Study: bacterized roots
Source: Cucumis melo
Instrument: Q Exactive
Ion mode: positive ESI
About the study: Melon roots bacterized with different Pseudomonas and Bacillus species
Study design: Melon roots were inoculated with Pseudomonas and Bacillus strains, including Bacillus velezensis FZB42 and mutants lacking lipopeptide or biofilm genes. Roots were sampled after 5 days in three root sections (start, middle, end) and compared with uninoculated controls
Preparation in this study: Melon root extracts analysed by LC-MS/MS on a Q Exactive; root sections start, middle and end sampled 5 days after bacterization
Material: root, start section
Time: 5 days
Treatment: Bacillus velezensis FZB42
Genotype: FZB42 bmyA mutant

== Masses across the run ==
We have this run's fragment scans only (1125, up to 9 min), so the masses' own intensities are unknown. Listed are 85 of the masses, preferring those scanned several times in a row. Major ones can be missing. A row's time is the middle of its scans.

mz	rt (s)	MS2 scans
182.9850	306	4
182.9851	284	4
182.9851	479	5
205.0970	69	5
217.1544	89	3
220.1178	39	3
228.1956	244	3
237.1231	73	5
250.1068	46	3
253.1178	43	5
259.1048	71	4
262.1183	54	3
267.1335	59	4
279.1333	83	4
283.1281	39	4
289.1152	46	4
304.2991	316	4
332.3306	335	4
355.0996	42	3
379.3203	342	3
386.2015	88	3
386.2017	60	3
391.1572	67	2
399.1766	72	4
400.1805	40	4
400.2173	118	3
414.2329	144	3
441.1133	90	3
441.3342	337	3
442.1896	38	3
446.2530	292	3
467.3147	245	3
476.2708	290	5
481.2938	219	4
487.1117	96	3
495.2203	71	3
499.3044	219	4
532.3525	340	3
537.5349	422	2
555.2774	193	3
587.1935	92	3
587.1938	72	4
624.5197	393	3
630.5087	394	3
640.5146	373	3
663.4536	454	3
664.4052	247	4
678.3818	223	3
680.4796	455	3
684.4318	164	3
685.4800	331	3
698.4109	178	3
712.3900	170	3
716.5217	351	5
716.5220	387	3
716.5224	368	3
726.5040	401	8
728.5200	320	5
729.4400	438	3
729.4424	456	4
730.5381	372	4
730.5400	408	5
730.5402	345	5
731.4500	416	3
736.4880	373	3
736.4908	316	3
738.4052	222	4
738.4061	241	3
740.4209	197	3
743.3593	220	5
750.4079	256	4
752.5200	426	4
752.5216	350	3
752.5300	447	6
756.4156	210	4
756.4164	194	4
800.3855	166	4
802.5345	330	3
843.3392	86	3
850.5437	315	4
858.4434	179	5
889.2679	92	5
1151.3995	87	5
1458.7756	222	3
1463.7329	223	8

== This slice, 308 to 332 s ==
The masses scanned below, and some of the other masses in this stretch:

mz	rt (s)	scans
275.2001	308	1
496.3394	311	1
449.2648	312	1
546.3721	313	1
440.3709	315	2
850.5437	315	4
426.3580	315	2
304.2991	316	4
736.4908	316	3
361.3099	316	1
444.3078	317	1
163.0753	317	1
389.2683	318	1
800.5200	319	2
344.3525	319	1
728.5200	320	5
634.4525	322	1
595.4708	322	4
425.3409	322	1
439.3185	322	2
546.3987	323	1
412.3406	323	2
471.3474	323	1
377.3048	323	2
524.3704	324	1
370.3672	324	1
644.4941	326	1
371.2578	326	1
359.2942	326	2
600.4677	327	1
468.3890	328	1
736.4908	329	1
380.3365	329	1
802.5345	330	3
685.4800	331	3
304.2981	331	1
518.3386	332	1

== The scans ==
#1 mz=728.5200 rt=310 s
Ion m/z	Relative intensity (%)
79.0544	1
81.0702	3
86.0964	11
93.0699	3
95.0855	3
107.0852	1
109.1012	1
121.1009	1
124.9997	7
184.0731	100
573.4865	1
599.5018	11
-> Fragments are those of a phosphatidylcholine. Mass fits PC 32:3, C40H74NO8P, as [M+H]+.
Annotated peaks:
  m/z 599.5018 C39H67O4+
  m/z 184.0731 C5H15NO4P+
  m/z 124.9997 C2H6O4P+
  m/z 86.0964 C5H12N+

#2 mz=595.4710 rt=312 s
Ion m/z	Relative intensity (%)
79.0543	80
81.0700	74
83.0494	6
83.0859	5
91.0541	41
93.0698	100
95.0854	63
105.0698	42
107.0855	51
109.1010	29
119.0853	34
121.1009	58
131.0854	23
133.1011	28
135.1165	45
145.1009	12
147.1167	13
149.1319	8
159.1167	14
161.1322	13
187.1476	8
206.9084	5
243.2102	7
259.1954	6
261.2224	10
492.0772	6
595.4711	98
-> The ion is C39H63O4+. Confidence 1.00. Class: Glycerolipids.
Annotated peaks:
  m/z 595.4711 C39H63O4+ precursor
  m/z 243.2102 C18H27+
  m/z 187.1476 C14H19+
  m/z 161.1322 C12H17+
  m/z 159.1167 C12H15+
  m/z 149.1319 C11H17+
  m/z 147.1167 C11H15+
  m/z 145.1009 C11H13+
  m/z 135.1165 C10H15+
  m/z 133.1011 C10H13+
  m/z 131.0854 C10H11+
  m/z 121.1009 C9H13+
  m/z 119.0853 C9H11+
  m/z 109.1010 C8H13+
  m/z 107.0855 C8H11+
  m/z 105.0698 C8H9+
  m/z 95.0854 C7H11+
  m/z 93.0698 C7H9+
  m/z 91.0541 C7H7+
  m/z 83.0859 C6H11+
  m/z 83.0494 C5H7O+
  m/z 81.0700 C6H9+
  m/z 79.0543 C6H7+

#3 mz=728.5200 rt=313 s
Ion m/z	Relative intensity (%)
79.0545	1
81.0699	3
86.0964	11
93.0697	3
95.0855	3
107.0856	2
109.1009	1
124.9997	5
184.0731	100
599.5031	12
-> Lipid: PC 32:3 (C40H74NO8P, [M+H]+).
Annotated peaks:
  m/z 599.5031 C39H67O4+
  m/z 184.0731 C5H15NO4P+
  m/z 124.9997 C2H6O4P+
  m/z 86.0964 C5H12N+

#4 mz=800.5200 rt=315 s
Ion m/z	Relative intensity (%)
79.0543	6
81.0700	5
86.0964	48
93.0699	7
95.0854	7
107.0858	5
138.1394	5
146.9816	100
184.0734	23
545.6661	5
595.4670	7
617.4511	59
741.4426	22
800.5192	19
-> Likely formula C44H76NO8P ([M+Na]+, ion C44H76NNaO8P+). Confidence 0.95. Class: Glycerophospholipids.
Annotated peaks:
  m/z 800.5192 C44H76NNaO8P+ precursor
  m/z 741.4426 C41H67NaO8P+
  m/z 146.9816 C2H5NaO4P+
  m/z 107.0858 C8H11+
  m/z 95.0854 C7H11+
  m/z 93.0699 C7H9+
  m/z 86.0964 C5H12N+
  m/z 81.0700 C6H9+
  m/z 79.0543 C6H7+

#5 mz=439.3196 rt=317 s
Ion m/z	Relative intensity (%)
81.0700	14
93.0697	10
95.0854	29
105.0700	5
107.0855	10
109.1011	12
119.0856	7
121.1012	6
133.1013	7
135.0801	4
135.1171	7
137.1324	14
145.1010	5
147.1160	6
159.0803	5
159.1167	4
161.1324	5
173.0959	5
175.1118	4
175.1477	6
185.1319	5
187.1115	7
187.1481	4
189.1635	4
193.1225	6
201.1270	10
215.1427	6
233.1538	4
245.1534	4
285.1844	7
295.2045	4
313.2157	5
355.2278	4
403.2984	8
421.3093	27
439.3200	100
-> The ion is C29H43O3+. Confidence 1.00.
Annotated peaks:
  m/z 439.3200 C29H43O3+ precursor
  m/z 421.3093 C29H41O2+
  m/z 403.2984 C29H39O+
  m/z 355.2278 C23H31O3+
  m/z 313.2157 C21H29O2+
  m/z 295.2045 C21H27O+
  m/z 285.1844 C19H25O2+
  m/z 245.1534 C16H21O2+
  m/z 233.1538 C15H21O2+
  m/z 215.1427 C15H19O+
  m/z 201.1270 C14H17O+
  m/z 193.1225 C12H17O2+
  m/z 189.1635 C14H21+
  m/z 187.1481 C14H19+
  m/z 187.1115 C13H15O+
  m/z 185.1319 C14H17+
  m/z 175.1477 C13H19+
  m/z 175.1118 C12H15O+
  m/z 173.0959 C12H13O+
  m/z 161.1324 C12H17+
  m/z 159.1167 C12H15+
  m/z 159.0803 C11H11O+
  m/z 147.1160 C11H15+
  m/z 145.1010 C11H13+
  m/z 137.1324 C10H17+
  m/z 135.1171 C10H15+
  m/z 135.0801 C9H11O+
  m/z 133.1013 C10H13+
  m/z 121.1012 C9H13+
  m/z 119.0856 C9H11+
  m/z 109.1011 C8H13+
  m/z 107.0855 C8H11+
  m/z 105.0700 C8H9+
  m/z 95.0854 C7H11+
  m/z 93.0697 C7H9+
  m/z 81.0700 C6H9+

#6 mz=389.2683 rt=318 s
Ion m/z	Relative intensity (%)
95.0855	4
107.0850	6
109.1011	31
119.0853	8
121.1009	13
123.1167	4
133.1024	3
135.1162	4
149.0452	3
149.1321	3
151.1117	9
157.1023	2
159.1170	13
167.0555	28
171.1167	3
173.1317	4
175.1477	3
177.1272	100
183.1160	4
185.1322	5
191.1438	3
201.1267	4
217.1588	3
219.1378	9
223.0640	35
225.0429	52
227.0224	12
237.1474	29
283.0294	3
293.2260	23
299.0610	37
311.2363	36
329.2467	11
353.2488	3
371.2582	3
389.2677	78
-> The ion is C24H37O4+. Confidence 0.92.
Annotated peaks:
  m/z 389.2677 C24H37O4+ precursor
  m/z 329.2467 C22H33O2+
  m/z 311.2363 C22H31O+
  m/z 293.2260 C22H29+
  m/z 237.1474 C14H21O3+
  m/z 219.1378 C14H19O2+
  m/z 185.1322 C14H17+
  m/z 183.1160 C14H15+
  m/z 177.1272 C12H17O+
  m/z 173.1317 C13H17+
  m/z 159.1170 C12H15+
  m/z 151.1117 C10H15O+
  m/z 135.1162 C10H15+
  m/z 121.1009 C9H13+
  m/z 119.0853 C9H11+
  m/z 109.1011 C8H13+
  m/z 107.0850 C8H11+

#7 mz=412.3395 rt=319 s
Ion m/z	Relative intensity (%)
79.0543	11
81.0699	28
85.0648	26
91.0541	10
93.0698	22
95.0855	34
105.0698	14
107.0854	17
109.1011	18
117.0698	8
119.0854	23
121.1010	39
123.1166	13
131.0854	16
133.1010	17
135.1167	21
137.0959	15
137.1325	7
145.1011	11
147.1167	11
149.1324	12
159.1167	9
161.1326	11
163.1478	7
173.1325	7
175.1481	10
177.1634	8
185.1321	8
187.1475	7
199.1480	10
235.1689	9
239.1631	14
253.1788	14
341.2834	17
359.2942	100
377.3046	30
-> Ion formula probably C24H46NO4+. This scan alone may not settle the call. Confidence 0.71.
Annotated peaks:
  m/z 377.3046 C24H41O3+
  m/z 359.2942 C24H39O2+
  m/z 341.2834 C24H37O+
  m/z 253.1788 C15H25O3+
  m/z 239.1631 C14H23O3+
  m/z 199.1480 C15H19+
  m/z 187.1475 C14H19+
  m/z 185.1321 C14H17+
  m/z 177.1634 C13H21+
  m/z 175.1481 C13H19+
  m/z 173.1325 C13H17+
  m/z 163.1478 C12H19+
  m/z 161.1326 C12H17+
  m/z 159.1167 C12H15+
  m/z 149.1324 C11H17+
  m/z 147.1167 C11H15+
  m/z 145.1011 C11H13+
  m/z 137.1325 C10H17+
  m/z 137.0959 C9H13O+
  m/z 135.1167 C10H15+
  m/z 133.1010 C10H13+
  m/z 131.0854 C10H11+
  m/z 123.1166 C9H15+
  m/z 121.1010 C9H13+
  m/z 119.0854 C9H11+
  m/z 117.0698 C9H9+
  m/z 109.1011 C8H13+
  m/z 107.0854 C8H11+
  m/z 105.0698 C8H9+
  m/z 95.0855 C7H11+
  m/z 93.0698 C7H9+
  m/z 91.0541 C7H7+
  m/z 85.0648 C5H9O+
  m/z 81.0699 C6H9+
  m/z 79.0543 C6H7+

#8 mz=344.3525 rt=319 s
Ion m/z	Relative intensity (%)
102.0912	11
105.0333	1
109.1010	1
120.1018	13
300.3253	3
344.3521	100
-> Tentatively hexadecyl-bis(2-hydroxyethyl)-methylazanium, CCCCCCCCCCCCCCCC[N+](C)(CCO)CCO or a related isomer (C21H46NO2, [M]+). Confidence 0.67. Class: Organonitrogen compounds.
Annotated peaks:
  m/z 344.3521 C21H46NO2+ precursor
  m/z 300.3253 C19H42NO+
  m/z 120.1018 C5H14NO2+
  m/z 109.1010 C8H13+
  m/z 102.0912 C5H12NO+

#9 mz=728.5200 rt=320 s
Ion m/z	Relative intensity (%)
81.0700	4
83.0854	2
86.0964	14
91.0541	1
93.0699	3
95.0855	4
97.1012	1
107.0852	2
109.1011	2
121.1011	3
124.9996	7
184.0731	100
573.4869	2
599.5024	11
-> [M+H]+ of PC 32:3, C40H74NO8P (rule-based lipid annotation).
Annotated peaks:
  m/z 599.5024 C39H67O4+
  m/z 184.0731 C5H15NO4P+
  m/z 124.9996 C2H6O4P+
  m/z 95.0855 C7H11+
  m/z 86.0964 C5H12N+
  m/z 81.0700 C6H9+

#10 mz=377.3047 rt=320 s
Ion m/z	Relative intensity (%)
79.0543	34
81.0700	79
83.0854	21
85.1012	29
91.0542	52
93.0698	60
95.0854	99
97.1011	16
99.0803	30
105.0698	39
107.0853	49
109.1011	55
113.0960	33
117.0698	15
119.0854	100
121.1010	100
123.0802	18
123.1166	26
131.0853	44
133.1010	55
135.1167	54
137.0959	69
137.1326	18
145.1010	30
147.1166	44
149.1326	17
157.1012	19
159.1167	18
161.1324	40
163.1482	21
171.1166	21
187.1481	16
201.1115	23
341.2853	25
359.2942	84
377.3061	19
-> The ion is C24H41O3+. Confidence 1.00.
Annotated peaks:
  m/z 377.3061 C24H41O3+ precursor
  m/z 359.2942 C24H39O2+
  m/z 187.1481 C14H19+
  m/z 171.1166 C13H15+
  m/z 163.1482 C12H19+
  m/z 161.1324 C12H17+
  m/z 159.1167 C12H15+
  m/z 157.1012 C12H13+
  m/z 149.1326 C11H17+
  m/z 147.1166 C11H15+
  m/z 145.1010 C11H13+
  m/z 137.1326 C10H17+
  m/z 137.0959 C9H13O+
  m/z 135.1167 C10H15+
  m/z 133.1010 C10H13+
  m/z 131.0853 C10H11+
  m/z 123.1166 C9H15+
  m/z 123.0802 C8H11O+
  m/z 121.1010 C9H13+
  m/z 119.0854 C9H11+
  m/z 117.0698 C9H9+
  m/z 113.0960 C7H13O+
  m/z 109.1011 C8H13+
  m/z 107.0853 C8H11+
  m/z 105.0698 C8H9+
  m/z 99.0803 C6H11O+
  m/z 97.1011 C7H13+
  m/z 95.0854 C7H11+
  m/z 93.0698 C7H9+
  m/z 91.0542 C7H7+
  m/z 85.1012 C6H13+
  m/z 83.0854 C6H11+
  m/z 81.0700 C6H9+
  m/z 79.0543 C6H7+

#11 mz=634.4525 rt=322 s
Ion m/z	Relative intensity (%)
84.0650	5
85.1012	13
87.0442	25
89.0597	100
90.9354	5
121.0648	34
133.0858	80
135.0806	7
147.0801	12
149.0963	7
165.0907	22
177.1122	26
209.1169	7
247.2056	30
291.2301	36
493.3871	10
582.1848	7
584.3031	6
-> Level 3: C33H60O10 | [M+NH4]+ | Nonoxynol-9 or isomer | CCCCCCCCCc1ccc(OCCOCCOCCOCCOCCOCCOCCOCCOCCO)cc1. (Phenol ethers).
Annotated peaks:
  m/z 291.2301 C19H31O2+
  m/z 247.2056 C17H27O+
  m/z 209.1169 C12H17O3+
  m/z 177.1122 C8H17O4+
  m/z 165.0907 C10H13O2+
  m/z 149.0963 C10H13O+
  m/z 147.0801 C10H11O+
  m/z 135.0806 C9H11O+
  m/z 133.0858 C6H13O3+
  m/z 121.0648 C8H9O+
  m/z 89.0597 C4H9O2+
  m/z 87.0442 C4H7O2+
  m/z 85.1012 C6H13+

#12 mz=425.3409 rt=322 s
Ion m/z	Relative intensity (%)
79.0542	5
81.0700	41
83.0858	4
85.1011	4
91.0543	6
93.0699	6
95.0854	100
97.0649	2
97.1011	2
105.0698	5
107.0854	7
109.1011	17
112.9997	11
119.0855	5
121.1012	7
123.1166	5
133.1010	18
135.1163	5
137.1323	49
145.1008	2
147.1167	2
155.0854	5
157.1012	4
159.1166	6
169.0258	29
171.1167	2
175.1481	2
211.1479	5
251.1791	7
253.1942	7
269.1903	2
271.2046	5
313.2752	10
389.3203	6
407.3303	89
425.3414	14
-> The ion is C29H45O2+. Confidence 0.97. Class: Steroids and steroid derivatives.
Annotated peaks:
  m/z 425.3414 C29H45O2+ precursor
  m/z 407.3303 C29H43O+
  m/z 389.3203 C29H41+
  m/z 271.2046 C19H27O+
  m/z 253.1942 C19H25+
  m/z 251.1791 C19H23+
  m/z 211.1479 C16H19+
  m/z 159.1166 C12H15+
  m/z 157.1012 C12H13+
  m/z 155.0854 C12H11+
  m/z 137.1323 C10H17+
  m/z 135.1163 C10H15+
  m/z 133.1010 C10H13+
  m/z 123.1166 C9H15+
  m/z 121.1012 C9H13+
  m/z 119.0855 C9H11+
  m/z 109.1011 C8H13+
  m/z 107.0854 C8H11+
  m/z 105.0698 C8H9+
  m/z 95.0854 C7H11+
  m/z 93.0699 C7H9+
  m/z 91.0543 C7H7+
  m/z 83.0858 C6H11+
  m/z 81.0700 C6H9+
  m/z 79.0542 C6H7+

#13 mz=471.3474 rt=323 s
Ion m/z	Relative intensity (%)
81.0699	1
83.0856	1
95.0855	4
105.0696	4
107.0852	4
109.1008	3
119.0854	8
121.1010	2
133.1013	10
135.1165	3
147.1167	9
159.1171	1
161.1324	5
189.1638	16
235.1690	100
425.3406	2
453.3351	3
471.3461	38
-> The ion is C30H47O4+. Confidence 1.00. Class: Prenol lipids.
Annotated peaks:
  m/z 471.3461 C30H47O4+ precursor
  m/z 235.1690 C15H23O2+
  m/z 189.1638 C14H21+
  m/z 161.1324 C12H17+
  m/z 147.1167 C11H15+
  m/z 133.1013 C10H13+
  m/z 119.0854 C9H11+
  m/z 107.0852 C8H11+

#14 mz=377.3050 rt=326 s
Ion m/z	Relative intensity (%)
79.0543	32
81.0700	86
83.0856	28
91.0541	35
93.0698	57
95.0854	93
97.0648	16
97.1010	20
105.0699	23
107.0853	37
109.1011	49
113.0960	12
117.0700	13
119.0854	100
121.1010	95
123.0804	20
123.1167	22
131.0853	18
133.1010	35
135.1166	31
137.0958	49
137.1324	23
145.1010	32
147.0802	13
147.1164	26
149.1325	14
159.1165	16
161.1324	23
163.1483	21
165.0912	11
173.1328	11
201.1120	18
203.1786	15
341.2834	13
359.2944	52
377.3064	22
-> The ion is C24H41O3+. Confidence 1.00.
Annotated peaks:
  m/z 377.3064 C24H41O3+ precursor
  m/z 359.2944 C24H39O2+
  m/z 341.2834 C24H37O+
  m/z 203.1786 C15H23+
  m/z 173.1328 C13H17+
  m/z 165.0912 C10H13O2+
  m/z 163.1483 C12H19+
  m/z 161.1324 C12H17+
  m/z 159.1165 C12H15+
  m/z 149.1325 C11H17+
  m/z 147.1164 C11H15+
  m/z 147.0802 C10H11O+
  m/z 145.1010 C11H13+
  m/z 137.1324 C10H17+
  m/z 137.0958 C9H13O+
  m/z 135.1166 C10H15+
  m/z 133.1010 C10H13+
  m/z 131.0853 C10H11+
  m/z 123.1167 C9H15+
  m/z 123.0804 C8H11O+
  m/z 121.1010 C9H13+
  m/z 119.0854 C9H11+
  m/z 117.0700 C9H9+
  m/z 113.0960 C7H13O+
  m/z 109.1011 C8H13+
  m/z 107.0853 C8H11+
  m/z 105.0699 C8H9+
  m/z 97.1010 C7H13+
  m/z 97.0648 C6H9O+
  m/z 95.0854 C7H11+
  m/z 93.0698 C7H9+
  m/z 91.0541 C7H7+
  m/z 83.0856 C6H11+
  m/z 81.0700 C6H9+
  m/z 79.0543 C6H7+

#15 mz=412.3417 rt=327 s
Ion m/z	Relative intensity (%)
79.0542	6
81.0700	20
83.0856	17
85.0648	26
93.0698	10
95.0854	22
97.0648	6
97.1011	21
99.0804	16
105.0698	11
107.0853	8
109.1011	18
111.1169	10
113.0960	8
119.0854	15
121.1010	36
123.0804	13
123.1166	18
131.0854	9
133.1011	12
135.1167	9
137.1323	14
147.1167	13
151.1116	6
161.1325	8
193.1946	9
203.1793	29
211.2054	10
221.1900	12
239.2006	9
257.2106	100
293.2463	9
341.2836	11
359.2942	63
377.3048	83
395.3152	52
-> The ion is C24H46NO4+. Confidence 0.96.
Annotated peaks:
  m/z 395.3152 C24H43O4+
  m/z 377.3048 C24H41O3+
  m/z 359.2942 C24H39O2+
  m/z 341.2836 C24H37O+
  m/z 293.2463 C19H33O2+
  m/z 257.2106 C15H29O3+
  m/z 239.2006 C15H27O2+
  m/z 221.1900 C15H25O+
  m/z 211.2054 C14H27O+
  m/z 203.1793 C15H23+
  m/z 193.1946 C14H25+
  m/z 161.1325 C12H17+
  m/z 151.1116 C10H15O+
  m/z 147.1167 C11H15+
  m/z 137.1323 C10H17+
  m/z 135.1167 C10H15+
  m/z 133.1011 C10H13+
  m/z 131.0854 C10H11+
  m/z 123.1166 C9H15+
  m/z 123.0804 C8H11O+
  m/z 121.1010 C9H13+
  m/z 119.0854 C9H11+
  m/z 113.0960 C7H13O+
  m/z 111.1169 C8H15+
  m/z 109.1011 C8H13+
  m/z 107.0853 C8H11+
  m/z 105.0698 C8H9+
  m/z 99.0804 C6H11O+
  m/z 97.1011 C7H13+
  m/z 97.0648 C6H9O+
  m/z 95.0854 C7H11+
  m/z 93.0698 C7H9+
  m/z 85.0648 C5H9O+
  m/z 83.0856 C6H11+
  m/z 81.0700 C6H9+
  m/z 79.0542 C6H7+

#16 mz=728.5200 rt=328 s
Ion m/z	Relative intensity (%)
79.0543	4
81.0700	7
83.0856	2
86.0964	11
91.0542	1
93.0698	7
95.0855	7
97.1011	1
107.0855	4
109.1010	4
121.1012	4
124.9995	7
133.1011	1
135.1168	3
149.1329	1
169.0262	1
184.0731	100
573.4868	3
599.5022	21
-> Lipid: PC 32:3 (C40H74NO8P, [M+H]+). Only the total of carbons and double bonds is known.
Annotated peaks:
  m/z 599.5022 C39H67O4+
  m/z 184.0731 C5H15NO4P+
  m/z 124.9995 C2H6O4P+
  m/z 121.1012 C9H13+
  m/z 109.1010 C8H13+
  m/z 95.0855 C7H11+
  m/z 93.0698 C7H9+
  m/z 86.0964 C5H12N+
  m/z 81.0700 C6H9+

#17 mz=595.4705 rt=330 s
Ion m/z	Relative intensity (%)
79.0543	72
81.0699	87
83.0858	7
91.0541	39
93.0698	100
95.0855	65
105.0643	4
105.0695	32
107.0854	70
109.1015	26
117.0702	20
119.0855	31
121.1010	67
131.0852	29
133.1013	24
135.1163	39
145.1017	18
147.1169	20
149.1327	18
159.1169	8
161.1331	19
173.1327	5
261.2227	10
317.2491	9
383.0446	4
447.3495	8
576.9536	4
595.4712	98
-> The ion is C39H63O4+. Confidence 1.00. Class: Glycerolipids.
Annotated peaks:
  m/z 595.4712 C39H63O4+ precursor
  m/z 173.1327 C13H17+
  m/z 161.1331 C12H17+
  m/z 159.1169 C12H15+
  m/z 149.1327 C11H17+
  m/z 147.1169 C11H15+
  m/z 145.1017 C11H13+
  m/z 135.1163 C10H15+
  m/z 133.1013 C10H13+
  m/z 131.0852 C10H11+
  m/z 121.1010 C9H13+
  m/z 119.0855 C9H11+
  m/z 117.0702 C9H9+
  m/z 109.1015 C8H13+
  m/z 107.0854 C8H11+
  m/z 105.0695 C8H9+
  m/z 95.0855 C7H11+
  m/z 93.0698 C7H9+
  m/z 91.0541 C7H7+
  m/z 83.0858 C6H11+
  m/z 81.0699 C6H9+
  m/z 79.0543 C6H7+

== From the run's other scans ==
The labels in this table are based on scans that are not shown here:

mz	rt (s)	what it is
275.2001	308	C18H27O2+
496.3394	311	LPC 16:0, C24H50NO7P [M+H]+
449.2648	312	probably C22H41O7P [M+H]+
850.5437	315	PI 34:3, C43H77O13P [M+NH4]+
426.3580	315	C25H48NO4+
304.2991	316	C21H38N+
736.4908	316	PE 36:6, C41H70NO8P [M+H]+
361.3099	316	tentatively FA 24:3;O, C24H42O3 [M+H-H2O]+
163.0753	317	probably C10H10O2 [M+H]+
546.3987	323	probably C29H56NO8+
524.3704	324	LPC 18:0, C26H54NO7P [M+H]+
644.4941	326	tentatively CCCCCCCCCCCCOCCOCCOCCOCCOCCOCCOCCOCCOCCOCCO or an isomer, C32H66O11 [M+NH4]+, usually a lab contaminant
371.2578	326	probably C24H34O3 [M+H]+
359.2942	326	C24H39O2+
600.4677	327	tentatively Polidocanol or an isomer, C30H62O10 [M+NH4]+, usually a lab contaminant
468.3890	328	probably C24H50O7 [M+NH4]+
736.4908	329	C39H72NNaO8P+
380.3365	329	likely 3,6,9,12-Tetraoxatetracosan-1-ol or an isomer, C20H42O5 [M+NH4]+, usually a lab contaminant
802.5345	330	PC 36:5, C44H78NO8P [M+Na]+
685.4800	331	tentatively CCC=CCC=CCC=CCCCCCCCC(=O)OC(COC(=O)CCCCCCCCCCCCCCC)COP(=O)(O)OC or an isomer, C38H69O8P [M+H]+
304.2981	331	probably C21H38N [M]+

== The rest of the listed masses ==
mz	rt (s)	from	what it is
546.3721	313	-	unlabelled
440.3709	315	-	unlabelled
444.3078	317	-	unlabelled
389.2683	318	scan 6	C24H37O4+
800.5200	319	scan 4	probably C44H76NO8P [M+Na]+
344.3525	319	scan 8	tentatively hexadecyl-bis(2-hydroxyethyl)-methylazanium or an isomer, C21H46NO2 [M]+, usually a lab contaminant
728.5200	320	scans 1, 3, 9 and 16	PC 32:3, C40H74NO8P [M+H]+
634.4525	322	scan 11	tentatively Nonoxynol-9 or an isomer, C33H60O10 [M+NH4]+, usually a lab contaminant
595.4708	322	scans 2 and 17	C39H63O4+
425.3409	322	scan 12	C29H45O2+
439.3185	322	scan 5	C29H43O3+
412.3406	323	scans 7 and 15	tentatively C24H46NO4+
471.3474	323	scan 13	C30H47O4+
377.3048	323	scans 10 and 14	C24H41O3+
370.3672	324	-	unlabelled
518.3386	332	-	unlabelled